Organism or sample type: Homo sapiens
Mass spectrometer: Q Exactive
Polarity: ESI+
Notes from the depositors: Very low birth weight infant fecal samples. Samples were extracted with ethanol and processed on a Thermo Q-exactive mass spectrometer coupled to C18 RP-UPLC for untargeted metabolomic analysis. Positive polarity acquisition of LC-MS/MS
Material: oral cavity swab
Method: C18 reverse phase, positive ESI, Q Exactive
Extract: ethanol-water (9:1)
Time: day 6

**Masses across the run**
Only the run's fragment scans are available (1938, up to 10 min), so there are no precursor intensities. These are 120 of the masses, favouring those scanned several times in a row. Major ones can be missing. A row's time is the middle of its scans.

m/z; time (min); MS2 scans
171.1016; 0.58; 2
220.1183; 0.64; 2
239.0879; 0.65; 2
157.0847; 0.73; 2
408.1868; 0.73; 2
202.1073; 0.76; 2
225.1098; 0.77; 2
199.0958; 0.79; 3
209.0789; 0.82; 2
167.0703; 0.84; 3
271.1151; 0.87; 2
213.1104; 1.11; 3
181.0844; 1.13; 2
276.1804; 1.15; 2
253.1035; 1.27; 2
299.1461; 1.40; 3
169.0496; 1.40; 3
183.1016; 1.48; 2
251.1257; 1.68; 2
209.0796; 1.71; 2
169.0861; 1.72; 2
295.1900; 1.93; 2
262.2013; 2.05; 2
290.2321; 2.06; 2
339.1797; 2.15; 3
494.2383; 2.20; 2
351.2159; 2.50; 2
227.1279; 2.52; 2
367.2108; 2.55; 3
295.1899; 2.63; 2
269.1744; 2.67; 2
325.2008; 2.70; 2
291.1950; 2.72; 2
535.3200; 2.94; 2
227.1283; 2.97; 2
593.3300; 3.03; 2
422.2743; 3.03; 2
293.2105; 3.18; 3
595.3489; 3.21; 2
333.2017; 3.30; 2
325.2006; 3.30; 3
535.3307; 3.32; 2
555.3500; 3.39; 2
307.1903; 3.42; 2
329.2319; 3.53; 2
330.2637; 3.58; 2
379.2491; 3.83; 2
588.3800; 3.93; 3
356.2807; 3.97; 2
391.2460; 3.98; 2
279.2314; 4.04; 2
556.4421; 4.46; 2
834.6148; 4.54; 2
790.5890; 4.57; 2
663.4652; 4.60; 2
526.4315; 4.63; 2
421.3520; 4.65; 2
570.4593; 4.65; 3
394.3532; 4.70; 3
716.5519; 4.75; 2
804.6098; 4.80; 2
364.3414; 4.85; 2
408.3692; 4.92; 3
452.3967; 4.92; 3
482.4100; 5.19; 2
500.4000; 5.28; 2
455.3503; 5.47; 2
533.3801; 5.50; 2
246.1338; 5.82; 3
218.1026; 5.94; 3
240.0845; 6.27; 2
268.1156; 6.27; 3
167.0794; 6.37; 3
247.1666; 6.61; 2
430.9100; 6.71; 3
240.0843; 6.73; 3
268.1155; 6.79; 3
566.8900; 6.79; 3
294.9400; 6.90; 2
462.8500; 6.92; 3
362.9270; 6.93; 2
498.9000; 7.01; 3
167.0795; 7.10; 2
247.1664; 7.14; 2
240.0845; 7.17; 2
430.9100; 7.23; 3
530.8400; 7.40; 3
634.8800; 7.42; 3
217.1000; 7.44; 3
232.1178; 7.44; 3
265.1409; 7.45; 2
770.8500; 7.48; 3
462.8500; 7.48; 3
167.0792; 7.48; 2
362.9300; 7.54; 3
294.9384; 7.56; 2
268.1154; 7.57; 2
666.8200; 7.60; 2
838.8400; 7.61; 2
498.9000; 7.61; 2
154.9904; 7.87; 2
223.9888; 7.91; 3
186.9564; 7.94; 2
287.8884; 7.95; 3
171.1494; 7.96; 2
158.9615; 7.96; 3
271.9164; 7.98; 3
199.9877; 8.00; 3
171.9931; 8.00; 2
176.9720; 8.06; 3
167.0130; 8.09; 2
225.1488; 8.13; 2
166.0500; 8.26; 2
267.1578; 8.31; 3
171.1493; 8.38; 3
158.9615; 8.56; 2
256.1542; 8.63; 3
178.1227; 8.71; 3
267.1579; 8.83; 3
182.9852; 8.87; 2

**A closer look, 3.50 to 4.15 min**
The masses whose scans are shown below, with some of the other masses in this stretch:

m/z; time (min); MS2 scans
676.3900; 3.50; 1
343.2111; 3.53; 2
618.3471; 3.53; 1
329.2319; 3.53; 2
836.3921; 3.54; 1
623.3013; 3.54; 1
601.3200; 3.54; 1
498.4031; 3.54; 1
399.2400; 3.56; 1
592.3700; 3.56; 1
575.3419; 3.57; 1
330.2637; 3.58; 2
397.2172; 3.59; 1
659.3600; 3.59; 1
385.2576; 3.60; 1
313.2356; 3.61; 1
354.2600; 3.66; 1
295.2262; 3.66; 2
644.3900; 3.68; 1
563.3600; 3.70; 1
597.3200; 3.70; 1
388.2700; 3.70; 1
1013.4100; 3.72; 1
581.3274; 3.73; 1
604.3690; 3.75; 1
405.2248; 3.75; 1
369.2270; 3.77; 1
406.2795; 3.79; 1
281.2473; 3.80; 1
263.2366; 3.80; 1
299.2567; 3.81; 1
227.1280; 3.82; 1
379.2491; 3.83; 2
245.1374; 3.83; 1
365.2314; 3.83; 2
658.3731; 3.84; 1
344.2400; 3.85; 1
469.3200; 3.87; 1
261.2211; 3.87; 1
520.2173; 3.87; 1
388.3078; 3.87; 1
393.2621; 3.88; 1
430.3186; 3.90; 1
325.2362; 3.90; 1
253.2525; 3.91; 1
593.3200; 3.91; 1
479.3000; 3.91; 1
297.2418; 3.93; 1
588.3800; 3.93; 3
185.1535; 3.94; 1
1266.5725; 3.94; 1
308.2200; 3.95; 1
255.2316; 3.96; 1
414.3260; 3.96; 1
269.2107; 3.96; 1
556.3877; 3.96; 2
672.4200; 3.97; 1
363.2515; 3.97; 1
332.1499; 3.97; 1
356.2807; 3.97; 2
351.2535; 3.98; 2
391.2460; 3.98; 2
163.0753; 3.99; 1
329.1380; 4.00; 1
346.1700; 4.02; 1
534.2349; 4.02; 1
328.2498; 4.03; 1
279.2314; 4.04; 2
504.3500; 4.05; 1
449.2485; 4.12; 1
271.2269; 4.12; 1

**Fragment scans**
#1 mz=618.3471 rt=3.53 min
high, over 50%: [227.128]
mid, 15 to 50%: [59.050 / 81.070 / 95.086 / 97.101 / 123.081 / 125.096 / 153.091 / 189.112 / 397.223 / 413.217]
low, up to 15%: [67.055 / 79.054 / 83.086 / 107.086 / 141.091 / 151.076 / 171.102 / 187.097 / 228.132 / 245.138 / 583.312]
Formula candidates: C30H52NO12+ 0.22. Mass differences fit H2O + NH3 to 583.312. By mass alone: 107.086 C8H11+, 97.101 C7H13+, 95.086 C7H11+, 83.086 C6H11+, 81.070 C6H9+, 79.054 C6H7+, 67.055 C5H7+, 59.050 C3H7O+.

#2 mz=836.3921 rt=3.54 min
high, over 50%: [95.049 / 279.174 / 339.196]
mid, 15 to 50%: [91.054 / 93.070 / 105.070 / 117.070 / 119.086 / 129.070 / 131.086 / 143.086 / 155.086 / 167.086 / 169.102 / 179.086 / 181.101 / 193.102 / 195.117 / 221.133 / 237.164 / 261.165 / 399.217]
By mass alone: 169.102 C13H13+, 155.086 C12H11+, 143.086 C11H11+, 131.086 C10H11+, 129.070 C10H9+, 119.086 C9H11+, 117.070 C9H9+, 105.070 C8H9+, 93.070 C7H9+, 91.054 C7H7+.

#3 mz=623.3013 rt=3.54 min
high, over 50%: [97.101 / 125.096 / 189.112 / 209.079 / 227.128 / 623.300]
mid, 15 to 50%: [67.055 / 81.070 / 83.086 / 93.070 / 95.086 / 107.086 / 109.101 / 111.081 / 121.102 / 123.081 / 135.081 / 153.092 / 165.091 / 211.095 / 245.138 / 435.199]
Formula candidates: C30H48NaO12+ 0.10. By mass alone: 109.101 C8H13+, 107.086 C8H11+, 97.101 C7H13+, 95.086 C7H11+, 93.070 C7H9+, 83.086 C6H11+, 81.070 C6H9+, 67.055 C5H7+.

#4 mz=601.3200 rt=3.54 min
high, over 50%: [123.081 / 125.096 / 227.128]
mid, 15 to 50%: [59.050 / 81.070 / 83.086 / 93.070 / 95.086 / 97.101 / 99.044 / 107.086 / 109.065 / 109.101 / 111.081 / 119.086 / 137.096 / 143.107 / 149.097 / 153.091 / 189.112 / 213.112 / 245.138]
Ion C30H49O12+, likely [M+H]+ of C30H48O12; structure open. This scan alone may not settle the call.
Assigned peaks:
245.138 = C12H21O5+
227.128 = C12H19O4+
213.112 = C11H17O4+
189.112 = C9H17O4+
153.091 = C9H13O2+
149.097 = C10H13O+
143.107 = C8H15O2+
137.096 = C9H13O+
119.086 = C9H11+
111.081 = C7H11O+
109.101 = C8H13+
109.065 = C7H9O+
107.086 = C8H11+
99.044 = C5H7O2+
97.101 = C7H13+
95.086 = C7H11+
93.070 = C7H9+
83.086 = C6H11+
81.070 = C6H9+
59.050 = C3H7O+

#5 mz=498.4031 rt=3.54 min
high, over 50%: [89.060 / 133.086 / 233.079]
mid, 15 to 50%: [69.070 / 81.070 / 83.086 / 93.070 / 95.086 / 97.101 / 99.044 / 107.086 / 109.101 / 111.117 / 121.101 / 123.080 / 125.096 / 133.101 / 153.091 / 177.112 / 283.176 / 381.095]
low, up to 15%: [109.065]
Best ion formula, uncertain: C25H56NO8+. This scan alone may not settle the call.
Assigned peaks:
283.176 = C12H27O7+
177.112 = C8H17O4+
153.091 = C9H13O2+
133.101 = C10H13+
133.086 = C6H13O3+
111.117 = C8H15+
109.101 = C8H13+
109.065 = C7H9O+
107.086 = C8H11+
99.044 = C5H7O2+
97.101 = C7H13+
95.086 = C7H11+
93.070 = C7H9+
89.060 = C4H9O2+
83.086 = C6H11+
81.070 = C6H9+
69.070 = C5H9+

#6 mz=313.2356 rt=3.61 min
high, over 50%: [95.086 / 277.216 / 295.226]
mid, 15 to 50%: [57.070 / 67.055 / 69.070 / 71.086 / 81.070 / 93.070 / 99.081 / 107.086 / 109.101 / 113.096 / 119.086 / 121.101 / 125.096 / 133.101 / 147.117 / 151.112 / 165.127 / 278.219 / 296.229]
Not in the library, but it fragments like FA 18:3;O offset by +18.0106 = +H2O. (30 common, 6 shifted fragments) That gives C18H33O4+. The scaffold is a hypothesis.
Assigned peaks:
295.226 = C18H31O3+
277.216 = C18H29O2+
165.127 = C11H17O+
151.112 = C10H15O+
147.117 = C11H15+
133.101 = C10H13+
119.086 = C9H11+
113.096 = C7H13O+
109.101 = C8H13+
107.086 = C8H11+
99.081 = C6H11O+
95.086 = C7H11+
93.070 = C7H9+
81.070 = C6H9+
71.086 = C5H11+
69.070 = C5H9+
67.055 = C5H7+
57.070 = C4H9+

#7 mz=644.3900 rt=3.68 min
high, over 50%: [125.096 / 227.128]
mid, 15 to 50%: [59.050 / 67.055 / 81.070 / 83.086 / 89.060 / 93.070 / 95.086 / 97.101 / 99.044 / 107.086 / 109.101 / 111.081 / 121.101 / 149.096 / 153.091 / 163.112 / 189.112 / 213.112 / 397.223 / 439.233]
By mass alone: 109.101 C8H13+, 107.086 C8H11+, 97.101 C7H13+, 95.086 C7H11+, 93.070 C7H9+, 89.060 C4H9O2+, 83.086 C6H11+, 81.070 C6H9+, 67.055 C5H7+, 59.050 C3H7O+.

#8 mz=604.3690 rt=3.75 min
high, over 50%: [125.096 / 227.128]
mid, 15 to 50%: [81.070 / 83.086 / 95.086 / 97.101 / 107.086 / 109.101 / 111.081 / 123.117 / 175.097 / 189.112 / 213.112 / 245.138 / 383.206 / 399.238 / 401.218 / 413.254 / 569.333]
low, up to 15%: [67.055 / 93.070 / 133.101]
Ion C30H54NO11+, likely [M+NH4]+ of C30H50O11; structure open. Likely class: Glycerolipids.
Assigned peaks:
569.333 = C30H49O10+
413.254 = C22H37O7+
401.218 = C20H33O8+
399.238 = C21H35O7+
383.206 = C20H31O7+
245.138 = C12H21O5+
227.128 = C12H19O4+
213.112 = C11H17O4+
189.112 = C9H17O4+
175.097 = C8H15O4+
133.101 = C10H13+
123.117 = C9H15+
111.081 = C7H11O+
109.101 = C8H13+
107.086 = C8H11+
97.101 = C7H13+
95.086 = C7H11+
93.070 = C7H9+
83.086 = C6H11+
81.070 = C6H9+
67.055 = C5H7+

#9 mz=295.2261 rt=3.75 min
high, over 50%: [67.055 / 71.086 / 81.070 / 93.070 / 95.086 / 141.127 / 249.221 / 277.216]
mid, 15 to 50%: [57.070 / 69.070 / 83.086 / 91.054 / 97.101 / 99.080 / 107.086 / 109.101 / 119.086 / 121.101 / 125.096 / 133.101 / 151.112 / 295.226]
Ion formula C18H31O3+; adduct and structure open.
Assigned peaks:
295.226 = C18H31O3+ precursor
277.216 = C18H29O2+
249.221 = C17H29O+
151.112 = C10H15O+
141.127 = C9H17O+
133.101 = C10H13+
119.086 = C9H11+
109.101 = C8H13+
107.086 = C8H11+
99.080 = C6H11O+
97.101 = C7H13+
95.086 = C7H11+
93.070 = C7H9+
91.054 = C7H7+
83.086 = C6H11+
81.070 = C6H9+
71.086 = C5H11+
69.070 = C5H9+
67.055 = C5H7+
57.070 = C4H9+

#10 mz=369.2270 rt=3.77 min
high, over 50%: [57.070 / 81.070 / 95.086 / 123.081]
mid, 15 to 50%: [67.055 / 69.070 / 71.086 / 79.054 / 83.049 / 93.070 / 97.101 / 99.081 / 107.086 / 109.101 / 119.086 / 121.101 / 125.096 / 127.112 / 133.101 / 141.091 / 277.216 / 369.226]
Ion formula C20H33O6+; adduct and structure open. This ion alone may not settle the call.
Assigned peaks:
369.226 = C20H33O6+ precursor
277.216 = C18H29O2+
141.091 = C8H13O2+
133.101 = C10H13+
127.112 = C8H15O+
119.086 = C9H11+
109.101 = C8H13+
107.086 = C8H11+
99.081 = C6H11O+
97.101 = C7H13+
95.086 = C7H11+
93.070 = C7H9+
83.049 = C5H7O+
81.070 = C6H9+
79.054 = C6H7+
71.086 = C5H11+
69.070 = C5H9+
67.055 = C5H7+
57.070 = C4H9+

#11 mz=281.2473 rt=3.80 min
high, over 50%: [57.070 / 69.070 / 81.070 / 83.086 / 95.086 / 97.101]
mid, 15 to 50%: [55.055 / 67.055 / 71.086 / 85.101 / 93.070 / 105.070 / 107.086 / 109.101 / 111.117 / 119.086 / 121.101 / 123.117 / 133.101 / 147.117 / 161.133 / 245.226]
Ion formula C18H33O2+; adduct and structure open. Likely class: Fatty Acyls.
Assigned peaks:
245.226 = C18H29+
147.117 = C11H15+
133.101 = C10H13+
123.117 = C9H15+
119.086 = C9H11+
111.117 = C8H15+
109.101 = C8H13+
107.086 = C8H11+
105.070 = C8H9+
97.101 = C7H13+
95.086 = C7H11+
93.070 = C7H9+
85.101 = C6H13+
83.086 = C6H11+
81.070 = C6H9+
71.086 = C5H11+
69.070 = C5H9+
67.055 = C5H7+
57.070 = C4H9+
55.055 = C4H7+

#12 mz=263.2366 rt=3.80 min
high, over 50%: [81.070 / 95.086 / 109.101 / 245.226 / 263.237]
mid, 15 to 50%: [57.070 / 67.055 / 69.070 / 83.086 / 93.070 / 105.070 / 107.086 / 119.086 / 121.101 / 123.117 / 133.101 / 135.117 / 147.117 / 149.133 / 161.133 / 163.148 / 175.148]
Ion formula C18H31O+; adduct and structure open. Likely class: Fatty Acyls.
Assigned peaks:
263.237 = C18H31O+ precursor
245.226 = C18H29+
175.148 = C13H19+
163.148 = C12H19+
161.133 = C12H17+
149.133 = C11H17+
147.117 = C11H15+
135.117 = C10H15+
133.101 = C10H13+
123.117 = C9H15+
119.086 = C9H11+
109.101 = C8H13+
107.086 = C8H11+
105.070 = C8H9+
95.086 = C7H11+
93.070 = C7H9+
83.086 = C6H11+
81.070 = C6H9+
69.070 = C5H9+
67.055 = C5H7+
57.070 = C4H9+

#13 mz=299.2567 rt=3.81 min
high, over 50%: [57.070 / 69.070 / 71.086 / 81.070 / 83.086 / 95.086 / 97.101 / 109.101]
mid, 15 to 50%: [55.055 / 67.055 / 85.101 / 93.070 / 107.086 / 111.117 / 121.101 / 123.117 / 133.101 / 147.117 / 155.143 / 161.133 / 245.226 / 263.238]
Ion formula C18H35O3+; adduct and structure open. Likely class: Fatty Acyls.
Assigned peaks:
263.238 = C18H31O+
245.226 = C18H29+
161.133 = C12H17+
155.143 = C10H19O+
147.117 = C11H15+
133.101 = C10H13+
123.117 = C9H15+
111.117 = C8H15+
109.101 = C8H13+
107.086 = C8H11+
97.101 = C7H13+
95.086 = C7H11+
93.070 = C7H9+
85.101 = C6H13+
83.086 = C6H11+
81.070 = C6H9+
71.086 = C5H11+
69.070 = C5H9+
67.055 = C5H7+
57.070 = C4H9+
55.055 = C4H7+

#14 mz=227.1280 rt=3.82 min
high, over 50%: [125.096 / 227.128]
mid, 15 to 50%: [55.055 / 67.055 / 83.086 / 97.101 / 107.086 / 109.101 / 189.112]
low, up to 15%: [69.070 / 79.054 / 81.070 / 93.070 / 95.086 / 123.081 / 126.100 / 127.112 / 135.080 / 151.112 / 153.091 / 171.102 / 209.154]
Ion formula C12H19O4+; adduct and structure open. May be an in-source fragment.
Assigned peaks:
227.128 = C12H19O4+ precursor
189.112 = C9H17O4+
171.102 = C9H15O3+
153.091 = C9H13O2+
151.112 = C10H15O+
127.112 = C8H15O+
109.101 = C8H13+
107.086 = C8H11+
97.101 = C7H13+
95.086 = C7H11+
93.070 = C7H9+
83.086 = C6H11+
81.070 = C6H9+
79.054 = C6H7+
69.070 = C5H9+
67.055 = C5H7+
55.055 = C4H7+

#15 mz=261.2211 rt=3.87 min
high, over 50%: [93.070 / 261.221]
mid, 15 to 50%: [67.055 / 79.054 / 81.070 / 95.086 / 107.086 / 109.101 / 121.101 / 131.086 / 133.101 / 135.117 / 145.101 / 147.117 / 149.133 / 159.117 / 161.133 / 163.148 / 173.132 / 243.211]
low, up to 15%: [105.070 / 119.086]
Ion formula C18H29O+; adduct and structure open.
Assigned peaks:
261.221 = C18H29O+ precursor
243.211 = C18H27+
173.132 = C13H17+
163.148 = C12H19+
161.133 = C12H17+
159.117 = C12H15+
149.133 = C11H17+
147.117 = C11H15+
145.101 = C11H13+
135.117 = C10H15+
133.101 = C10H13+
131.086 = C10H11+
119.086 = C9H11+
109.101 = C8H13+
107.086 = C8H11+
105.070 = C8H9+
95.086 = C7H11+
93.070 = C7H9+
81.070 = C6H9+
79.054 = C6H7+
67.055 = C5H7+

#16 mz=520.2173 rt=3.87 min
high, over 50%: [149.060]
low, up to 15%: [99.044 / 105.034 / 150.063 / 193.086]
Ion C26H34NO10+, likely [M+NH4]+ of C26H30O10; structure open. Likely class: Benzene and substituted derivatives.
Ranked candidates for C26H30O10 [M+NH4]+:
O=C(CCC(=O)OCCOCCOC(=O)c1ccccc1)OCCOCCOC(=O)c1ccccc1 (in silico) 0.23
something else 0.77
Assigned peaks:
193.086 = C11H13O3+
149.060 = C9H9O2+
105.034 = C7H5O+
99.044 = C5H7O2+

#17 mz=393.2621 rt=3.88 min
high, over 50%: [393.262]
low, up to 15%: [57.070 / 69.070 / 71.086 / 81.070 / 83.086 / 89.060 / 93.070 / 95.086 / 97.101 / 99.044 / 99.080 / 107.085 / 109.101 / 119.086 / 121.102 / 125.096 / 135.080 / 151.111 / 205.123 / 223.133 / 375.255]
Best ion formula, uncertain: C23H37O5+.
Assigned peaks:
393.262 = C23H37O5+ precursor
375.255 = C23H35O4+
223.133 = C13H19O3+
205.123 = C13H17O2+
151.111 = C10H15O+
119.086 = C9H11+
109.101 = C8H13+
107.085 = C8H11+
99.080 = C6H11O+
99.044 = C5H7O2+
97.101 = C7H13+
95.086 = C7H11+
93.070 = C7H9+
83.086 = C6H11+
81.070 = C6H9+
71.086 = C5H11+
69.070 = C5H9+
57.070 = C4H9+

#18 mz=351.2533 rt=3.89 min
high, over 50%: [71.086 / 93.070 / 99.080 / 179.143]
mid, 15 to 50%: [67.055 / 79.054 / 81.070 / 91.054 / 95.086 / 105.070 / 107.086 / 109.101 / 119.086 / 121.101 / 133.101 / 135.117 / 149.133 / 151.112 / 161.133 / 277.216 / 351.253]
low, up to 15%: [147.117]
Ion formula C21H35O4+; adduct and structure open.
Assigned peaks:
351.253 = C21H35O4+ precursor
277.216 = C18H29O2+
179.143 = C12H19O+
161.133 = C12H17+
151.112 = C10H15O+
149.133 = C11H17+
147.117 = C11H15+
135.117 = C10H15+
133.101 = C10H13+
119.086 = C9H11+
109.101 = C8H13+
107.086 = C8H11+
105.070 = C8H9+
99.080 = C6H11O+
95.086 = C7H11+
93.070 = C7H9+
91.054 = C7H7+
81.070 = C6H9+
79.054 = C6H7+
71.086 = C5H11+
67.055 = C5H7+

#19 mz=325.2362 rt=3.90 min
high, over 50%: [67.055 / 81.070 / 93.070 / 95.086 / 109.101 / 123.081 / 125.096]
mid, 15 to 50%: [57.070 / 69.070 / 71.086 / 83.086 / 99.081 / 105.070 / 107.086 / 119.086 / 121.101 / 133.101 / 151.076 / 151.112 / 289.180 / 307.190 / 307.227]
Level 3: related to FA 18:3;O, with +CH2O (+30.0106 Da). 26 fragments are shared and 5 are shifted. So [M+H]+ of C19H32O4. The scaffold is a hypothesis.
Assigned peaks:
307.227 = C19H31O3+
151.112 = C10H15O+
133.101 = C10H13+
119.086 = C9H11+
109.101 = C8H13+
107.086 = C8H11+
105.070 = C8H9+
99.081 = C6H11O+
95.086 = C7H11+
93.070 = C7H9+
83.086 = C6H11+
81.070 = C6H9+
71.086 = C5H11+
69.070 = C5H9+
67.055 = C5H7+
57.070 = C4H9+

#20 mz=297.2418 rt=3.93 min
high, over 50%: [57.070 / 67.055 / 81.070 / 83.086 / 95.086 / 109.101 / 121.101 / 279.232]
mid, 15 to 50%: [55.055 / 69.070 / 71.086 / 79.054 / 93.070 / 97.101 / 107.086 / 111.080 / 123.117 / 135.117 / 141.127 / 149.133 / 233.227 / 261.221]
Ion formula C18H33O3+; adduct and structure open.
Assigned peaks:
279.232 = C18H31O2+
261.221 = C18H29O+
233.227 = C17H29+
149.133 = C11H17+
141.127 = C9H17O+
135.117 = C10H15+
123.117 = C9H15+
111.080 = C7H11O+
109.101 = C8H13+
107.086 = C8H11+
97.101 = C7H13+
95.086 = C7H11+
93.070 = C7H9+
83.086 = C6H11+
81.070 = C6H9+
79.054 = C6H7+
71.086 = C5H11+
69.070 = C5H9+
67.055 = C5H7+
57.070 = C4H9+
55.055 = C4H7+

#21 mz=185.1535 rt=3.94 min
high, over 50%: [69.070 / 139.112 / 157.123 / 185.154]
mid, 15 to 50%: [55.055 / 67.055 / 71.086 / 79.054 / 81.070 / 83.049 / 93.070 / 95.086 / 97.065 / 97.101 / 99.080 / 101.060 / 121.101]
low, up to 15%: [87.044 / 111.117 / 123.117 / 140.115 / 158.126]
Ion formula C11H21O2+; adduct and structure open.
Assigned peaks:
185.154 = C11H21O2+ precursor
157.123 = C9H17O2+
139.112 = C9H15O+
123.117 = C9H15+
111.117 = C8H15+
101.060 = C5H9O2+
99.080 = C6H11O+
97.101 = C7H13+
97.065 = C6H9O+
95.086 = C7H11+
93.070 = C7H9+
87.044 = C4H7O2+
83.049 = C5H7O+
81.070 = C6H9+
79.054 = C6H7+
71.086 = C5H11+
69.070 = C5H9+
67.055 = C5H7+
55.055 = C4H7+

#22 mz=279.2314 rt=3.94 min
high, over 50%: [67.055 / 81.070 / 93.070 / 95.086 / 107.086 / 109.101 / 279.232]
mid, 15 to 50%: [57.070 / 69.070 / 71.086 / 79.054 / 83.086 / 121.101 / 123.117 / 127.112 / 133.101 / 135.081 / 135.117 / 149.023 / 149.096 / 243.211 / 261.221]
Ion formula C18H31O2+; adduct and structure open. Likely class: Fatty Acyls.
Assigned peaks:
279.232 = C18H31O2+ precursor
261.221 = C18H29O+
243.211 = C18H27+
149.096 = C10H13O+
135.117 = C10H15+
133.101 = C10H13+
127.112 = C8H15O+
123.117 = C9H15+
109.101 = C8H13+
107.086 = C8H11+
95.086 = C7H11+
93.070 = C7H9+
83.086 = C6H11+
81.070 = C6H9+
79.054 = C6H7+
71.086 = C5H11+
69.070 = C5H9+
67.055 = C5H7+
57.070 = C4H9+

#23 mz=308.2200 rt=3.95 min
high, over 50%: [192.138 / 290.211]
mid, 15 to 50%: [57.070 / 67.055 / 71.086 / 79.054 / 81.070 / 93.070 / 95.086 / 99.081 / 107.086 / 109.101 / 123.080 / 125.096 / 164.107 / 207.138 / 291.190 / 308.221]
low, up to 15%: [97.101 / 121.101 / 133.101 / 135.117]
Ion formula C18H30NO3+; adduct and structure open.
Assigned peaks:
308.221 = C18H30NO3+ precursor
290.211 = C18H28NO2+
207.138 = C13H19O2+
192.138 = C12H18NO+
164.107 = C10H14NO+
135.117 = C10H15+
133.101 = C10H13+
109.101 = C8H13+
107.086 = C8H11+
99.081 = C6H11O+
97.101 = C7H13+
95.086 = C7H11+
93.070 = C7H9+
81.070 = C6H9+
79.054 = C6H7+
71.086 = C5H11+
67.055 = C5H7+
57.070 = C4H9+

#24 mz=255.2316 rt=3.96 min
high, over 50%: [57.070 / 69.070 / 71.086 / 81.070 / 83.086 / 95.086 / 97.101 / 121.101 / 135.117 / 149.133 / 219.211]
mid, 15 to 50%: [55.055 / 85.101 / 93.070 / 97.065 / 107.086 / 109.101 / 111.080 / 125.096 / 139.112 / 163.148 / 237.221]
Ion formula C16H31O2+; adduct and structure open. Likely class: Fatty Acyls.
Assigned peaks:
237.221 = C16H29O+
219.211 = C16H27+
139.112 = C9H15O+
135.117 = C10H15+
111.080 = C7H11O+
109.101 = C8H13+
107.086 = C8H11+
97.101 = C7H13+
97.065 = C6H9O+
95.086 = C7H11+
93.070 = C7H9+
85.101 = C6H13+
83.086 = C6H11+
81.070 = C6H9+
71.086 = C5H11+
69.070 = C5H9+
57.070 = C4H9+
55.055 = C4H7+

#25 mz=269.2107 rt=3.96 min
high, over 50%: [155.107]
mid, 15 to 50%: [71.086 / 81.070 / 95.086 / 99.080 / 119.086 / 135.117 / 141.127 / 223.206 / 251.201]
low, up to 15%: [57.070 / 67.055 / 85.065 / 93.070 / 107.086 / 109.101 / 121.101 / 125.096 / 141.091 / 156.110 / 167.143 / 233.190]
Level 3: related to the [M+H-H2O]+ ion of 8-hydroxy-8-(3-octyloxiran-2-yl)octanoic acid, CCCCCCCCC1OC1C(O)CCCCCCC(=O)O, with -C2H4 (-28.0313 Da). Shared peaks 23, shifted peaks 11. That gives C16H29O3+. The link is tentative.
Assigned peaks:
251.201 = C16H27O2+
233.190 = C16H25O+
223.206 = C15H27O+
155.107 = C9H15O2+
141.127 = C9H17O+
135.117 = C10H15+
119.086 = C9H11+
109.101 = C8H13+
107.086 = C8H11+
95.086 = C7H11+
93.070 = C7H9+
85.065 = C5H9O+
81.070 = C6H9+
71.086 = C5H11+
67.055 = C5H7+
57.070 = C4H9+

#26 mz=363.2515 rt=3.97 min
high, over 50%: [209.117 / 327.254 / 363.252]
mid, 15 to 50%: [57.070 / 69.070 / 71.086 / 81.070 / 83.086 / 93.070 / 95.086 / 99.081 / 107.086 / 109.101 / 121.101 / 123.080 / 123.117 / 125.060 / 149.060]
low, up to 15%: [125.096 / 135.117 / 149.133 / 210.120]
Ion formula C22H35O4+; adduct and structure open.
Assigned peaks:
363.252 = C22H35O4+ precursor
209.117 = C12H17O3+
149.133 = C11H17+
149.060 = C9H9O2+
135.117 = C10H15+
125.060 = C7H9O2+
123.117 = C9H15+
109.101 = C8H13+
107.086 = C8H11+
99.081 = C6H11O+
95.086 = C7H11+
93.070 = C7H9+
83.086 = C6H11+
81.070 = C6H9+
71.086 = C5H11+
69.070 = C5H9+
57.070 = C4H9+

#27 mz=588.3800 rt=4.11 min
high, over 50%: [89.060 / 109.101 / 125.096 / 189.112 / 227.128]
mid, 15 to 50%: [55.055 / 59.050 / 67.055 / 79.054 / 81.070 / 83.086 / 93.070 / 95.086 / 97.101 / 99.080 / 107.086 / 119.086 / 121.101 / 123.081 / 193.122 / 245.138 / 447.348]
By mass alone: 119.086 C9H11+, 109.101 C8H13+, 107.086 C8H11+, 97.101 C7H13+, 95.086 C7H11+, 93.070 C7H9+, 89.060 C4H9O2+, 83.086 C6H11+, 81.070 C6H9+, 79.054 C6H7+, 67.055 C5H7+, 59.050 C3H7O+, 55.055 C4H7+.

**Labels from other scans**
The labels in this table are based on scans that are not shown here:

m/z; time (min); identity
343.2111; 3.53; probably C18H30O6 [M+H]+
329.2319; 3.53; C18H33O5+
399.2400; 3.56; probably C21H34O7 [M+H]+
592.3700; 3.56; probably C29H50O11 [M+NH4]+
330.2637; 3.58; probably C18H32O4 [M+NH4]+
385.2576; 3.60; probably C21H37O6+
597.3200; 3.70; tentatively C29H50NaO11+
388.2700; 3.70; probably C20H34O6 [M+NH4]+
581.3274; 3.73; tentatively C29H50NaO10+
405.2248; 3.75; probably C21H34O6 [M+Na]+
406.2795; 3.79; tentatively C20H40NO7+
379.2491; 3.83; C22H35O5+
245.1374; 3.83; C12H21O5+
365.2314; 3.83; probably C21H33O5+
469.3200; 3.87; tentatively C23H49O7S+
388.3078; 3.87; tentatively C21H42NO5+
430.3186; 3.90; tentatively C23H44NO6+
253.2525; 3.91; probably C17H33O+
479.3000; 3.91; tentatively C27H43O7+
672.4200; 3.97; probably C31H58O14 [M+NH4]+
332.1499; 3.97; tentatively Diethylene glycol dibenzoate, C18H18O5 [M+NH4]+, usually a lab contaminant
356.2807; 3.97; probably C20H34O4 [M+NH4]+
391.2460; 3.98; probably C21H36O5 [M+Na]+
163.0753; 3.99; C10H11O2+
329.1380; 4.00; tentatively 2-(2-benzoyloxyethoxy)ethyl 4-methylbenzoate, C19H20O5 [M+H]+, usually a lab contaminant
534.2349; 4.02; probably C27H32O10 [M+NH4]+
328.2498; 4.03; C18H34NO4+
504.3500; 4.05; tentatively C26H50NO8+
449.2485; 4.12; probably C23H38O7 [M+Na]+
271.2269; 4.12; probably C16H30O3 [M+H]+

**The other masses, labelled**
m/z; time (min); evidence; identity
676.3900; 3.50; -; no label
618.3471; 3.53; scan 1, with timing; probably [M+NH4]+ of the molecule that gives 601.3200 (C30H48O12)
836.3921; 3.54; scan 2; no label
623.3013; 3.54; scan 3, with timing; probably [M+Na]+ of the molecule that gives 601.3200 (C30H48O12)
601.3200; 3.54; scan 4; probably C30H48O12 [M+H]+
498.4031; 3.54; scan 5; tentatively C25H56NO8+
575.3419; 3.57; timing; probably [M+H]+ of the molecule that gives 592.3700 (C29H50O11)
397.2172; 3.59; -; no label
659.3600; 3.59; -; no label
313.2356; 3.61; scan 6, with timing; probably [M+H]+ of the molecule that gives 330.2637 (C18H32O4)
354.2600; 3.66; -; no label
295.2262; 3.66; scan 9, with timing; probably [M+H-H2O]+ of the molecule that gives 330.2637 (C18H32O4)
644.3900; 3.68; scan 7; no label
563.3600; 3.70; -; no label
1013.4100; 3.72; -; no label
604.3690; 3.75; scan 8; probably C30H50O11 [M+NH4]+
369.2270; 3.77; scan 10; probably C20H33O6+
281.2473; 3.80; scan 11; C18H33O2+
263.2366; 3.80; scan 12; C18H31O+
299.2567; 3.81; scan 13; C18H35O3+
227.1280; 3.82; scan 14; C12H19O4+
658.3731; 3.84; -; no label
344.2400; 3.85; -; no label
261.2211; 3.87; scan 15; C18H29O+
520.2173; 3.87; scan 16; probably C26H30O10 [M+NH4]+
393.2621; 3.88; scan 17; tentatively C23H37O5+
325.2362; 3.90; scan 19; probably C19H32O4 [M+H]+
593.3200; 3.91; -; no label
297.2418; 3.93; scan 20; C18H33O3+
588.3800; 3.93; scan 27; no label
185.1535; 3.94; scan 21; C11H21O2+
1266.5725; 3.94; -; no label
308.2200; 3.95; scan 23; C18H30NO3+
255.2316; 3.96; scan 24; C16H31O2+
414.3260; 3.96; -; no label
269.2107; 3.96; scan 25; C16H29O3+
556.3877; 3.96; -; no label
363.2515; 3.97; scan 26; C22H35O4+
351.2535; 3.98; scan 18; C21H35O4+
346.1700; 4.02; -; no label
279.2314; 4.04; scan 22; C18H31O2+

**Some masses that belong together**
- At 3.54 min, 3 masses probably come from one molecule, C30H48O12: 601.3200 [M+H]+, 623.3013 [M+Na]+ and 618.3471 [M+NH4]+.
- At 3.56 min, 2 masses probably come from one molecule, C29H50O11: 592.3700 [M+NH4]+ and 575.3419 [M+H]+.
- At 3.58 min, 3 masses probably come from one molecule, C18H32O4: 330.2637 [M+NH4]+, 313.2356 [M+H]+ and 295.2262 [M+H-H2O]+.